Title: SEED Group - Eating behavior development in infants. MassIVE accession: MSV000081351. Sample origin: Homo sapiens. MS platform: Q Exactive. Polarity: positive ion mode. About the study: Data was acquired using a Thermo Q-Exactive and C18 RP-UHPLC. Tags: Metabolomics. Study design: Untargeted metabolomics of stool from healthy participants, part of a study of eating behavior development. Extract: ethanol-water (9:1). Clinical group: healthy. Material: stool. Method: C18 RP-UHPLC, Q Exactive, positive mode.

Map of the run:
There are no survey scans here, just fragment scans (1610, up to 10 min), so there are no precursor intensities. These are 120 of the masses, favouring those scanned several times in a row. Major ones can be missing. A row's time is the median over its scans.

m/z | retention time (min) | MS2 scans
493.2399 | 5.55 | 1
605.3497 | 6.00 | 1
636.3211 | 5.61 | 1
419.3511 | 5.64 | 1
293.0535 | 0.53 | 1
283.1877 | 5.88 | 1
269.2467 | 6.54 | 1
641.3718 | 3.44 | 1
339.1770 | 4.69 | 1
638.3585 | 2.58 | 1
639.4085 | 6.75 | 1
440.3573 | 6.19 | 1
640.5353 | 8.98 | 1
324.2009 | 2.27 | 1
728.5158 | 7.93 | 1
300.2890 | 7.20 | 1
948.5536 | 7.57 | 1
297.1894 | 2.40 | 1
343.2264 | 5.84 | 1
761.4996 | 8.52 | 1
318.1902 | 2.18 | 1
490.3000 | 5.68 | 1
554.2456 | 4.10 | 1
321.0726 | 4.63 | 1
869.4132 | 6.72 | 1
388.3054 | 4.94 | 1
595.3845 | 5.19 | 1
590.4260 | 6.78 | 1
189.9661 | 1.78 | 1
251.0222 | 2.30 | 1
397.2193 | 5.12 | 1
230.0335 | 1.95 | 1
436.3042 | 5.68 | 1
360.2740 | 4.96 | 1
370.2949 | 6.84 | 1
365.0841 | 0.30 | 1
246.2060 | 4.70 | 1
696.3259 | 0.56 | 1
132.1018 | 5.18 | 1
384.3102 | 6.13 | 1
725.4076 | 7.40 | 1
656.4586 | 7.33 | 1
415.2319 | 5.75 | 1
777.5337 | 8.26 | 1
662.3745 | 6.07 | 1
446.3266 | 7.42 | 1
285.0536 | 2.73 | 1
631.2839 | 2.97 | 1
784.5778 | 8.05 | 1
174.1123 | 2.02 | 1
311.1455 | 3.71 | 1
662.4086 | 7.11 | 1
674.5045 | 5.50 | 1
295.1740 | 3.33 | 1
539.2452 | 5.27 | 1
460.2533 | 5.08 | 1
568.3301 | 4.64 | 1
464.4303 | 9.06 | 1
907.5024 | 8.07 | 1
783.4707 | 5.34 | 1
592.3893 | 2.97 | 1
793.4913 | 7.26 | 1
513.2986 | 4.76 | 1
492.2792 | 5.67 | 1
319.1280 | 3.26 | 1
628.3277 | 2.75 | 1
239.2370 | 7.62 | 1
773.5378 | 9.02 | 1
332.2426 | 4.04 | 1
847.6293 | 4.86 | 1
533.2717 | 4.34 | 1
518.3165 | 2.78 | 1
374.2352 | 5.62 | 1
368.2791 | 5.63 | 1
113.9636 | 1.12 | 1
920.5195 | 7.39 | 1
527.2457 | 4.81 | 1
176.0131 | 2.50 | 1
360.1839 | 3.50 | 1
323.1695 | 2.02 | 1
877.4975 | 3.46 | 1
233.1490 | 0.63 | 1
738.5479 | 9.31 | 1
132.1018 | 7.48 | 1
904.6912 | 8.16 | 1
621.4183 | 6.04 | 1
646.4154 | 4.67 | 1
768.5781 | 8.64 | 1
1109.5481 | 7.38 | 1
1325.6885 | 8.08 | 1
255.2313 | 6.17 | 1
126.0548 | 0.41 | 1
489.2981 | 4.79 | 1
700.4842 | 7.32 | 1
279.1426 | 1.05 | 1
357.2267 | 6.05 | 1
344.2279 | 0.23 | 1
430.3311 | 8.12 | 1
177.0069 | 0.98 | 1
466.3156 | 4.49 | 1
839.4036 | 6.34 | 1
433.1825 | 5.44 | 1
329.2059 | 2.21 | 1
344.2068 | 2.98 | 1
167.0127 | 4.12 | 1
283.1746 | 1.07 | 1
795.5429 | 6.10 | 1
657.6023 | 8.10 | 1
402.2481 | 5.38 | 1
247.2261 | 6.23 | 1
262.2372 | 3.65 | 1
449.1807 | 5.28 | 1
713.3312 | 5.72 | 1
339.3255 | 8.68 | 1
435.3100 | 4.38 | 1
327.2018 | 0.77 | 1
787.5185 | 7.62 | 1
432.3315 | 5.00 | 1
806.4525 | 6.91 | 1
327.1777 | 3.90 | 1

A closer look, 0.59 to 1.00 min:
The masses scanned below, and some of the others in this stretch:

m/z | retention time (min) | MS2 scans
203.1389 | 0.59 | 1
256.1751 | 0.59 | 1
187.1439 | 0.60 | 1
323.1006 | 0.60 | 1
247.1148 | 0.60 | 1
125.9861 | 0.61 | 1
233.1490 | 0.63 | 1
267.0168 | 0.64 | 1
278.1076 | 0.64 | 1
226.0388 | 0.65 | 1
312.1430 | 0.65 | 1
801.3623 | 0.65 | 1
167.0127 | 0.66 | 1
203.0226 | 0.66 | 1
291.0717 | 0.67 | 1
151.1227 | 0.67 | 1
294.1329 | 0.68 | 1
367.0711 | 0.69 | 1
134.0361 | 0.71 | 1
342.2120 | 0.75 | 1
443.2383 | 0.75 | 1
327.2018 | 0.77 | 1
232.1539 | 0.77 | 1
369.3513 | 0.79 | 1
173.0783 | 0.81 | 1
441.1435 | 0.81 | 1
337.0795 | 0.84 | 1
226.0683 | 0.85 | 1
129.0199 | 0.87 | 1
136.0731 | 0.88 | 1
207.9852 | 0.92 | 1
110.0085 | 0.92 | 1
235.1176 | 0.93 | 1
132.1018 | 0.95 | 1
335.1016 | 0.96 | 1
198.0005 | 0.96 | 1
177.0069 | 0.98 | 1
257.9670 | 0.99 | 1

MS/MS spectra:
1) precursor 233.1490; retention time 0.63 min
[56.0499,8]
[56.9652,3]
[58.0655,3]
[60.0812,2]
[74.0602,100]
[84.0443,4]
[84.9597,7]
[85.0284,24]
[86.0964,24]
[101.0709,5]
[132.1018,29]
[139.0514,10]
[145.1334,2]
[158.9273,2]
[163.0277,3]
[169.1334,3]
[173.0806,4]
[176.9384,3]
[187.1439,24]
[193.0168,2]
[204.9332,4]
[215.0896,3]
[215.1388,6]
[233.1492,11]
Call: The ion is C10H21N2O4+.
Assigned peaks:
  56.0499: C3H6N+ (loss of C7H15NO4)
  74.0602: C3H8NO+ (loss of C7H13NO3)
  85.0284: C4H5O2+ (loss of C6H16N2O2)
  86.0964: C5H12N+ (loss of C5H9NO4)
  101.0709: C4H9N2O+ (loss of C6H12O3)
  132.1018: C6H14NO2+ (loss of C4H7NO2)
  173.0806: C8H13O4+ (loss of C2H8N2)
  187.1439: C9H19N2O2+ (loss of CH2O2)
  215.1388: C10H19N2O3+ (loss of H2O)
  233.1492: C10H21N2O4+ precursor

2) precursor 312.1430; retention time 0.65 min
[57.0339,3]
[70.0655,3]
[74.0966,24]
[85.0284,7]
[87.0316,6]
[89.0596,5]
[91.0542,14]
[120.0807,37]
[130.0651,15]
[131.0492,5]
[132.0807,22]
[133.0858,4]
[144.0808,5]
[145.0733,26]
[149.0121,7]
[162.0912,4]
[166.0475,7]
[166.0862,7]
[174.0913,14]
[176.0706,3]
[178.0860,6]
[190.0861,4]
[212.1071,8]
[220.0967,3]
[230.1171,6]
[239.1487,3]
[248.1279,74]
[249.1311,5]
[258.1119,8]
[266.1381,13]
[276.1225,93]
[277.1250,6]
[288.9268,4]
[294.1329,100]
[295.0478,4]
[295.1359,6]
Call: Ion C15H22NO6+, likely [M+H]+ of C15H21NO6; structure open.
Ranked candidates for C15H21NO6 [M+H]+:
  CC1OC(O)(CNC(Cc2ccccc2)C(=O)O)C(O)C1O (in silico) 0.13
  something else 0.87
Assigned peaks:
  74.0966: C4H12N+
  85.0284: C4H5O2+
  89.0596: C4H9O2+
  91.0542: C7H7+
  120.0807: C8H10N+ (loss of C7H12O6)
  130.0651: C9H8N+ (loss of C6H14O6)
  131.0492: C9H7O+ (loss of C6H15NO5)
  132.0807: C9H10N+ (loss of C6H12O6)
  144.0808: C10H10N+ (loss of C5H12O6)
  166.0862: C9H12NO2+ (loss of C6H10O4)
  174.0913: C11H12NO+ (loss of C4H10O5)
  178.0860: C10H12NO2+ (loss of C5H10O4)
  190.0861: C11H12NO2+ (loss of C4H10O4)
  212.1071: C14H14NO+
  230.1171: C14H16NO2+
  248.1279: C14H18NO3+ (loss of CH2O2 + H2O)
  258.1119: C15H16NO3+ (loss of 3 H2O)
  266.1381: C14H20NO4+ (loss of CH2O2)
  276.1225: C15H18NO4+ (loss of 2 H2O)
  294.1329: C15H20NO5+ (loss of H2O)

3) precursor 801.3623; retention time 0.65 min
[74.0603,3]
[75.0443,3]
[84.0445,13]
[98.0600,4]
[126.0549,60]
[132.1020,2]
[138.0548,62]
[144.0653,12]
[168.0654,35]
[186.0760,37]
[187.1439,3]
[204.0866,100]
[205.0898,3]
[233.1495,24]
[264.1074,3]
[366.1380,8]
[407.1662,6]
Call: The ion is C32H57N4O19+. Likely class: Organooxygen compounds.
Assigned peaks:
  84.0445: C4H6NO+
  98.0600: C5H8NO+
  126.0549: C6H8NO2+
  138.0548: C7H8NO2+
  144.0653: C6H10NO3+
  168.0654: C8H10NO3+
  186.0760: C8H12NO4+
  204.0866: C8H14NO5+
  233.1495: C10H21N2O4+
  407.1662: C16H27N2O10+

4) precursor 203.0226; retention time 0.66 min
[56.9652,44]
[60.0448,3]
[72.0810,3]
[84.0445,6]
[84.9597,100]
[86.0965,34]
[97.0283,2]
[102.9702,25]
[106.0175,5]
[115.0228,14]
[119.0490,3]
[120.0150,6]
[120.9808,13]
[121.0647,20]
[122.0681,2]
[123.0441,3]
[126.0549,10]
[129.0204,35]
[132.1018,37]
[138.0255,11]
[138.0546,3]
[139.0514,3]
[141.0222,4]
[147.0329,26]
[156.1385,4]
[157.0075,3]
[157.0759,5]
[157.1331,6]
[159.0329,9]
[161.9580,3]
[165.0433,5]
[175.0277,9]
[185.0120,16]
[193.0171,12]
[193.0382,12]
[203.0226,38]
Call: Probably not a sample metabolite as such: calcium adduct ion, CaC6H11O5+.

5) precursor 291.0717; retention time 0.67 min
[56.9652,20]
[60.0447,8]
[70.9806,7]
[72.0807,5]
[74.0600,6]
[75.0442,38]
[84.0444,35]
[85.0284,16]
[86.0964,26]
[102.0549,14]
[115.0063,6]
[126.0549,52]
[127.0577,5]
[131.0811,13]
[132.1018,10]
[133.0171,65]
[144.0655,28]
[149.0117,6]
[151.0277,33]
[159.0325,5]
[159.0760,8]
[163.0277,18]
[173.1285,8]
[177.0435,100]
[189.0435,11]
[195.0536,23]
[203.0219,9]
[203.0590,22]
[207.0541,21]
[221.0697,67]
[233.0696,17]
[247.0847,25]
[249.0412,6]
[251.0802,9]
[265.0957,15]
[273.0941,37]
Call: Probably not a sample metabolite as such: calcium adduct ion, CaC8H20O7Na+.

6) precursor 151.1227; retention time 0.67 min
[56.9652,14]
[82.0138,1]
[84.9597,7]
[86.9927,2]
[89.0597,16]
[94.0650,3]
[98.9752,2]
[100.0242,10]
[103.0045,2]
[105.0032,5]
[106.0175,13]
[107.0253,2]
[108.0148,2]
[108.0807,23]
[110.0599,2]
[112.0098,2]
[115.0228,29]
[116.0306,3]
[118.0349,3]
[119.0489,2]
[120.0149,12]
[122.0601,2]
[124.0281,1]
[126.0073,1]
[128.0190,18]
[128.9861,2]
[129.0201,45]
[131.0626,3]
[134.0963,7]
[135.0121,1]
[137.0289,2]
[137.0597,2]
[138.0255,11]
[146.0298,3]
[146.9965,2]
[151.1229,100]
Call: Tentative composition C9H15N2+. This scan alone may not settle the call. Much of the strong signal is not assigned to this ion.

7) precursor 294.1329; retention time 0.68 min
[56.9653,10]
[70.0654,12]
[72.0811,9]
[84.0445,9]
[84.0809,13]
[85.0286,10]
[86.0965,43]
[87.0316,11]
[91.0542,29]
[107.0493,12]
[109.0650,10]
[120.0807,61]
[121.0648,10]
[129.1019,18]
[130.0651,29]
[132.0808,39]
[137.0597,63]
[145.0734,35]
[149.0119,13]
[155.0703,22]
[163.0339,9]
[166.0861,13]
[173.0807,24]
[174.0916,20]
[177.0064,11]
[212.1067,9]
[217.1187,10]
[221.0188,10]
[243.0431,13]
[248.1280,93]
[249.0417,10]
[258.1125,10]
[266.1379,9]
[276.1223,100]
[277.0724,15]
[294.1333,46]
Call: Elutes with scan 2, and the two masses fit one molecule, C15H21NO6, as [M+H]+ there and [M+H-H2O]+ here. That would make the ion C15H20NO5+.
Assigned peaks:
  70.0654: C4H8N+
  72.0811: C4H10N+
  84.0445: C4H6NO+
  84.0809: C5H10N+
  85.0286: C4H5O2+
  86.0965: C5H12N+
  91.0542: C7H7+
  107.0493: C7H7O+ (loss of C8H13NO4)
  109.0650: C7H9O+ (loss of C8H11NO4)
  120.0807: C8H10N+ (loss of C7H10O5)
  121.0648: C8H9O+ (loss of C7H11NO4)
  130.0651: C9H8N+ (loss of C6H12O5)
  132.0808: C9H10N+ (loss of C6H10O5)
  137.0597: C8H9O2+ (loss of C7H11NO3)
  155.0703: C8H11O3+ (loss of C7H9NO2)
  166.0861: C9H12NO2+ (loss of C6H8O3)
  173.0807: C8H13O4+ (loss of C7H7NO)
  174.0916: C11H12NO+ (loss of C4H8O4)
  212.1067: C14H14NO+
  248.1280: C14H18NO3+ (loss of CH2O2)
  258.1125: C15H16NO3+ (loss of 2 H2O)
  266.1379: C14H20NO4+ (loss of CO)
  276.1223: C15H18NO4+ (loss of H2O)
  294.1333: C15H20NO5+ precursor

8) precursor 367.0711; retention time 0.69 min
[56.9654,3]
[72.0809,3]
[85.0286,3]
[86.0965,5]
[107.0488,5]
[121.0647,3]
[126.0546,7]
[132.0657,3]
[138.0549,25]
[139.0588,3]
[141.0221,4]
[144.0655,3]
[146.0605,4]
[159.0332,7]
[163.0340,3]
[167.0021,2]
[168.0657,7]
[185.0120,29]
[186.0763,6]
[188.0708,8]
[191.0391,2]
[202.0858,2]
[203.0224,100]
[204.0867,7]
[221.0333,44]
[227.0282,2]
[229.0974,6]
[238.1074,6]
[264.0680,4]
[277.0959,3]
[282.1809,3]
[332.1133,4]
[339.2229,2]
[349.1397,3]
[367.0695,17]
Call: Fragments with one fitting formula: 168.0657 C8H10NO3+, 138.0549 C7H8NO2+. Candidate ion formulas, none certain: C14H15N4O6S+ 0.10. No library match.

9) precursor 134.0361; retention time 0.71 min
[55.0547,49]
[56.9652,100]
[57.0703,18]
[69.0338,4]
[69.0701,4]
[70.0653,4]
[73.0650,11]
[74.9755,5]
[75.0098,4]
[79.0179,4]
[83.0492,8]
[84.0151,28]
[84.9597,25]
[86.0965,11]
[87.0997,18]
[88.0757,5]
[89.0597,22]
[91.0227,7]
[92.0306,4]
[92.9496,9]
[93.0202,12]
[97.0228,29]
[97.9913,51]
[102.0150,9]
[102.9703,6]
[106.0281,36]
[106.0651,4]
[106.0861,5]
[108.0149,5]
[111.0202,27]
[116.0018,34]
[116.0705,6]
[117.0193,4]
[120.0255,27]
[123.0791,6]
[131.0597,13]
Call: Probably not a sample metabolite as such: calcium adduct ion, CaC2H10N2O2+.

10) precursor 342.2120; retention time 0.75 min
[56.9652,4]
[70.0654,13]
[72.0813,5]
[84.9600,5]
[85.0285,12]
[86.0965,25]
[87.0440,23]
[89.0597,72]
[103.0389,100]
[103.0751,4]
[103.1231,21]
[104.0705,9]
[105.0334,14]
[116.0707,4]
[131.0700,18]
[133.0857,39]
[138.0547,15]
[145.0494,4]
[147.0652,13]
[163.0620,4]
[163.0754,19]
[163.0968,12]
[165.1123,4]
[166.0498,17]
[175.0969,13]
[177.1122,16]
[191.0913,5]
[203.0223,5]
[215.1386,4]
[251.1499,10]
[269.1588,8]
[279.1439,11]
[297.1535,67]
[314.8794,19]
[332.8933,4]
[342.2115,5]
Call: The ion is C14H32NO8+.
Assigned peaks:
  85.0285: C4H5O2+
  87.0440: C4H7O2+
  89.0597: C4H9O2+
  103.0389: C4H7O3+
  105.0334: C7H5O+
  131.0700: C6H11O3+
  145.0494: C6H9O4+
  147.0652: C6H11O4+
  163.0754: C10H11O2+
  163.0968: C7H15O4+ (loss of C7H17NO4)
  166.0498: C8H8NO3+
  175.0969: C8H15O4+
  177.1122: C8H17O4+ (loss of C6H15NO4)
  251.1499: C11H23O6+ (loss of C3H9NO2)
  269.1588: C11H25O7+ (loss of C3H7NO)
  279.1439: C12H23O7+
  297.1535: C12H25O8+ (loss of C2H7N)
  342.2115: C14H32NO8+ precursor

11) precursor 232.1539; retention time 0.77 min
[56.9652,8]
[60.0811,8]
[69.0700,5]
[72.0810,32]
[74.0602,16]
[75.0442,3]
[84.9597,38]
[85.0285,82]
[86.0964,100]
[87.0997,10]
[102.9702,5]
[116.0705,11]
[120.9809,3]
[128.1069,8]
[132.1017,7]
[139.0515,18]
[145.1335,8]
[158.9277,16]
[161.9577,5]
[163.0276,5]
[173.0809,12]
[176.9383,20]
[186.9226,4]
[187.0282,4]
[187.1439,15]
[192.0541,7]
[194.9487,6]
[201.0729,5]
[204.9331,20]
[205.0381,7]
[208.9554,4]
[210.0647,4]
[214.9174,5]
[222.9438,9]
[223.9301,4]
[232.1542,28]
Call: CAR 4:0, C11H21NO4, [M+H]+; acylcarnitine by its class-specific fragments. The spectrum gives chain length, not branching or attachment site.
Assigned peaks:
  60.0811: C3H10N+ (loss of C8H12O4)
  69.0700: C5H9+ (loss of C6H13NO4)
  72.0810: C4H10N+ (loss of C7H12O4)
  74.0602: C3H8NO+ (loss of C8H14O3)
  85.0285: C4H5O2+ (loss of C7H17NO2)
  86.0964: C5H12N+ (loss of C6H10O4)
  116.0705: C5H10NO2+ (loss of C6H12O2)
  128.1069: C7H14NO+ (loss of C4H8O3)
  132.1017: C6H14NO2+ (loss of C5H8O2)
  173.0809: C8H13O4+ (loss of C3H9N)
  232.1542: C11H22NO4+ precursor

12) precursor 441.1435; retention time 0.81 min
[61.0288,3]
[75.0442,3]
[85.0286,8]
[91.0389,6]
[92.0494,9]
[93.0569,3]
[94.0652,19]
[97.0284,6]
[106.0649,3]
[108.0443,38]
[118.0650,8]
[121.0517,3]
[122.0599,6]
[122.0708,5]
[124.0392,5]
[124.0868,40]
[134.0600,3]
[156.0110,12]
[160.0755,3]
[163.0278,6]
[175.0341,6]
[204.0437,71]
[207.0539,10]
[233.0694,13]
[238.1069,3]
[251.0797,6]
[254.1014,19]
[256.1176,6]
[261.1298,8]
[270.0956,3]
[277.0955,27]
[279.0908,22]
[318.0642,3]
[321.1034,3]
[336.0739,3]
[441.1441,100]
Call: [M+H]+ of C18H24N4O7S; best candidate, uncertain: Cc1cc(C)nc(NS(=O)(=O)c2ccc(NC3OC(CO)C(O)C(O)C3O)cc2)n1. Likely class: Benzene and substituted derivatives.
Ranked candidates for C18H24N4O7S [M+H]+:
  Cc1cc(C)nc(NS(=O)(=O)c2ccc(NC3OC(CO)C(O)C(O)C3O)cc2)n1 0.70
  something else 0.30
Assigned peaks:
  61.0288: C2H5O2+
  85.0286: C4H5O2+
  91.0389: C3H7O3+
  92.0494: C6H6N+
  94.0652: C6H8N+
  97.0284: C5H5O2+
  106.0649: C7H8N+
  108.0443: C6H6NO+
  118.0650: C8H8N+
  122.0599: C7H8NO+
  122.0708: C6H8N3+
  124.0392: C6H6NO2+
  124.0868: C6H10N3+
  134.0600: C8H8NO+
  156.0110: C6H6NO2S+
  175.0341: C5H7N2O5+
  207.0539: C5H11N4O3S+
  233.0694: C7H13N4O3S+
  238.1069: C12H16NO4+
  251.0797: C7H15N4O4S+ (loss of C11H10O3)
  254.1014: C12H16NO5+ (loss of C6H9N3O2S)
  256.1176: C12H18NO5+ (loss of C6H7N3O2S)
  261.1298: C16H21OS+ (loss of C2H4N4O6)
  277.0955: C9H17N4O4S+ (loss of C9H8O3)
  279.0908: C12H15N4O2S+ (loss of C6H10O5)
  318.0642: C12H16NO7S+ (loss of C6H9N3)
  441.1441: C18H25N4O7S+ precursor

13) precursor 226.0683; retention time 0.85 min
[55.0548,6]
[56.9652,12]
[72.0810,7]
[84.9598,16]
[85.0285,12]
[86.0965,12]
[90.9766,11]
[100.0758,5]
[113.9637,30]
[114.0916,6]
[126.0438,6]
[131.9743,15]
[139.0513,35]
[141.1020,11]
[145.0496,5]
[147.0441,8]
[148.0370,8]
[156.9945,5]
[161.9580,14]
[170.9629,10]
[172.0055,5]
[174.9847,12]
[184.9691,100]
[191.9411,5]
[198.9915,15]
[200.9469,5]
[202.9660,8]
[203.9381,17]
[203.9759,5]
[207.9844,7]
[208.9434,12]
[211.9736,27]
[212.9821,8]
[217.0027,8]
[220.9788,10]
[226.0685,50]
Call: The ion is C8H13NNaO5+. This ion alone may not settle the call. Much of the strong signal is not assigned to this ion.

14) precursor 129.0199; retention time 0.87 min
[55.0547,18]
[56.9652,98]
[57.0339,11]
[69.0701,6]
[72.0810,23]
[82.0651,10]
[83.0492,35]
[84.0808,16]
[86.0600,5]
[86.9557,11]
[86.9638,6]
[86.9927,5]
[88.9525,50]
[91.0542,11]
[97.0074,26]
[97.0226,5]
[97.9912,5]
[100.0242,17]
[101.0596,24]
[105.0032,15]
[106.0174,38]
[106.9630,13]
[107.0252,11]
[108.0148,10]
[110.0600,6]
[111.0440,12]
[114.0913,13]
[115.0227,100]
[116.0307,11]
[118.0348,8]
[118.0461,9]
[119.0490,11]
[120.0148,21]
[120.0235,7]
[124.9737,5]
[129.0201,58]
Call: Fragments with one fitting formula: 57.0339 C3H5O+. Formula: undetermined. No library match.

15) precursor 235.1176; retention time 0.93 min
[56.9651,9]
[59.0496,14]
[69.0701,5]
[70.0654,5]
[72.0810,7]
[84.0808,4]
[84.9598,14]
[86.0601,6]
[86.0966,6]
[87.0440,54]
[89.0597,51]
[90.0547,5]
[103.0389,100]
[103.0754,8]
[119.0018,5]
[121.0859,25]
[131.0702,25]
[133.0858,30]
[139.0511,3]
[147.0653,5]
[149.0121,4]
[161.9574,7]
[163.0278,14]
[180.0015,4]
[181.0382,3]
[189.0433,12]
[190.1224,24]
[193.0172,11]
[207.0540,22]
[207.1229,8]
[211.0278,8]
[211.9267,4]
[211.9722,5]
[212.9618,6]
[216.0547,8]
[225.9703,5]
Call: Tentative composition C10H19O6+.
Ranked candidates:
  O=C1COCCOCCOCCOCCO1 as [M+H]+ (in silico) 0.11
  O=C(CO)OCCOCCOCCOCCO as [M+H-H2O]+ 0.03
  something else 0.86
Assigned peaks:
  59.0496: C3H7O+ (loss of C7H12O5)
  69.0701: C5H9+ (loss of C5H10O6)
  87.0440: C4H7O2+ (loss of C6H12O4)
  89.0597: C4H9O2+ (loss of C6H10O4)
  103.0389: C4H7O3+ (loss of C6H12O3)
  103.0754: C5H11O2+ (loss of C5H8O4)
  131.0702: C6H11O3+ (loss of C4H8O3)
  147.0653: C6H11O4+ (loss of C4H8O2)
  207.1229: C9H19O5+ (loss of CO)

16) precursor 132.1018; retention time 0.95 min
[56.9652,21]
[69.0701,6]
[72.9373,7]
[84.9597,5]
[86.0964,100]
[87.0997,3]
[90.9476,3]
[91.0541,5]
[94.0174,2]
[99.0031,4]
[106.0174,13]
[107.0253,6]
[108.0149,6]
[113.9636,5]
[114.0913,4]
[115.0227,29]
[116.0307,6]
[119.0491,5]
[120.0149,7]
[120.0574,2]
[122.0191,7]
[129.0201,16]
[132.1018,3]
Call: Ion C6H14NO2+, likely [M+H]+ of C6H13NO2; structure open.
Ranked candidates for C6H13NO2 [M+H]+:
  Leucine, CC(C)CC(N)C(=O)O 0.08
  Isoleucine, CCC(C)C(N)C(=O)O 0.06
  something else 0.86
Assigned peaks:
  69.0701: C5H9+ (loss of CH5NO2)
  86.0964: C5H12N+ (loss of CH2O2)
  114.0913: C6H12NO+ (loss of H2O)
  132.1018: C6H14NO2+ precursor

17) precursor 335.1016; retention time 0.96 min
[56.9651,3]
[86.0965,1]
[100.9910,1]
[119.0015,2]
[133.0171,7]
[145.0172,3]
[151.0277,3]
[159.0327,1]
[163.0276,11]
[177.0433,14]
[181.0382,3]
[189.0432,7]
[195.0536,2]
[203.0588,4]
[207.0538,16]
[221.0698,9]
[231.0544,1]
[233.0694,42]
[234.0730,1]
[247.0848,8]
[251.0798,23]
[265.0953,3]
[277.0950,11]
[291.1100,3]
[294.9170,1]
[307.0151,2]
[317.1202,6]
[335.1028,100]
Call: Reads as metal adduct ion.

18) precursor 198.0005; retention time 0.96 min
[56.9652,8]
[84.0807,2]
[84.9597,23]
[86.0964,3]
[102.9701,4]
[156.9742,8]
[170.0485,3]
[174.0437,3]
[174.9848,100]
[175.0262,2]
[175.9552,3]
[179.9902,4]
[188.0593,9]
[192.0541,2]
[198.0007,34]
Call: Probably not a sample metabolite as such: calcium adduct ion, CaC5H8N3OS+.

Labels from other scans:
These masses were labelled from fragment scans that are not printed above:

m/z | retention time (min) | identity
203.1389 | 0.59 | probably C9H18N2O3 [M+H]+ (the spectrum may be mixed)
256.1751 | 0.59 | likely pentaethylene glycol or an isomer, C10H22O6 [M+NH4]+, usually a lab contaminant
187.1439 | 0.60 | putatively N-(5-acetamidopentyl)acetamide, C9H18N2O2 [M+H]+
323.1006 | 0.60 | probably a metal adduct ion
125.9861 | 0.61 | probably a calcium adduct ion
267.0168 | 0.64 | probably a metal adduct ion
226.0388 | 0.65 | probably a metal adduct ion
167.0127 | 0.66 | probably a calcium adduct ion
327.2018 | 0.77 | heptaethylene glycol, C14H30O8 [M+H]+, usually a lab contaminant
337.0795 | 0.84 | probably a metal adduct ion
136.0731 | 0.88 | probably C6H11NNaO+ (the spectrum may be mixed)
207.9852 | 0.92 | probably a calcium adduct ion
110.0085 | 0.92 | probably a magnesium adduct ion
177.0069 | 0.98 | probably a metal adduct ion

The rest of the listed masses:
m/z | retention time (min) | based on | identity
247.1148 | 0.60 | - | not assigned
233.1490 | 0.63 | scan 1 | C10H21N2O4+
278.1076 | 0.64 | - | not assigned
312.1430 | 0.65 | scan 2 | probably C15H21NO6 [M+H]+
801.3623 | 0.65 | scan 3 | C32H57N4O19+
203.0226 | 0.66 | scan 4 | probably a calcium adduct ion
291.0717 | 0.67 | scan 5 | probably a calcium adduct ion
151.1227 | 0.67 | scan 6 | tentatively C9H15N2+ (the spectrum may be mixed)
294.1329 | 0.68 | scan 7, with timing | probably [M+H-H2O]+ of the molecule that gives 312.1430 (C15H21NO6)
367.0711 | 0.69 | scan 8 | not assigned
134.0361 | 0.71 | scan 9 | probably a calcium adduct ion
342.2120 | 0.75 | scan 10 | C14H32NO8+
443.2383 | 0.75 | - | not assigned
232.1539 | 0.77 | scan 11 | CAR 4:0, C11H21NO4 [M+H]+
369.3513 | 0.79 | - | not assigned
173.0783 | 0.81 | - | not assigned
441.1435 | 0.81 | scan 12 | tentatively Cc1cc(C)nc(NS(=O)(=O)c2ccc(NC3OC(CO)C(O)C(O)C3O)cc2)n1, C18H24N4O7S [M+H]+
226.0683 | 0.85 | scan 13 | probably C8H13NNaO5+ (the spectrum may be mixed)
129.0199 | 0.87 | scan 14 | not assigned
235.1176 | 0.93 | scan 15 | tentatively C10H19O6+
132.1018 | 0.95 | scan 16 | probably C6H13NO2 [M+H]+
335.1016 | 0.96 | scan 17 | probably a metal adduct ion
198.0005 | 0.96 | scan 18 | probably a calcium adduct ion
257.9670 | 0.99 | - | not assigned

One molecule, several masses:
- At 0.65 min, 2 masses probably come from one molecule, C15H21NO6: 312.1430 [M+H]+ and 294.1329 [M+H-H2O]+.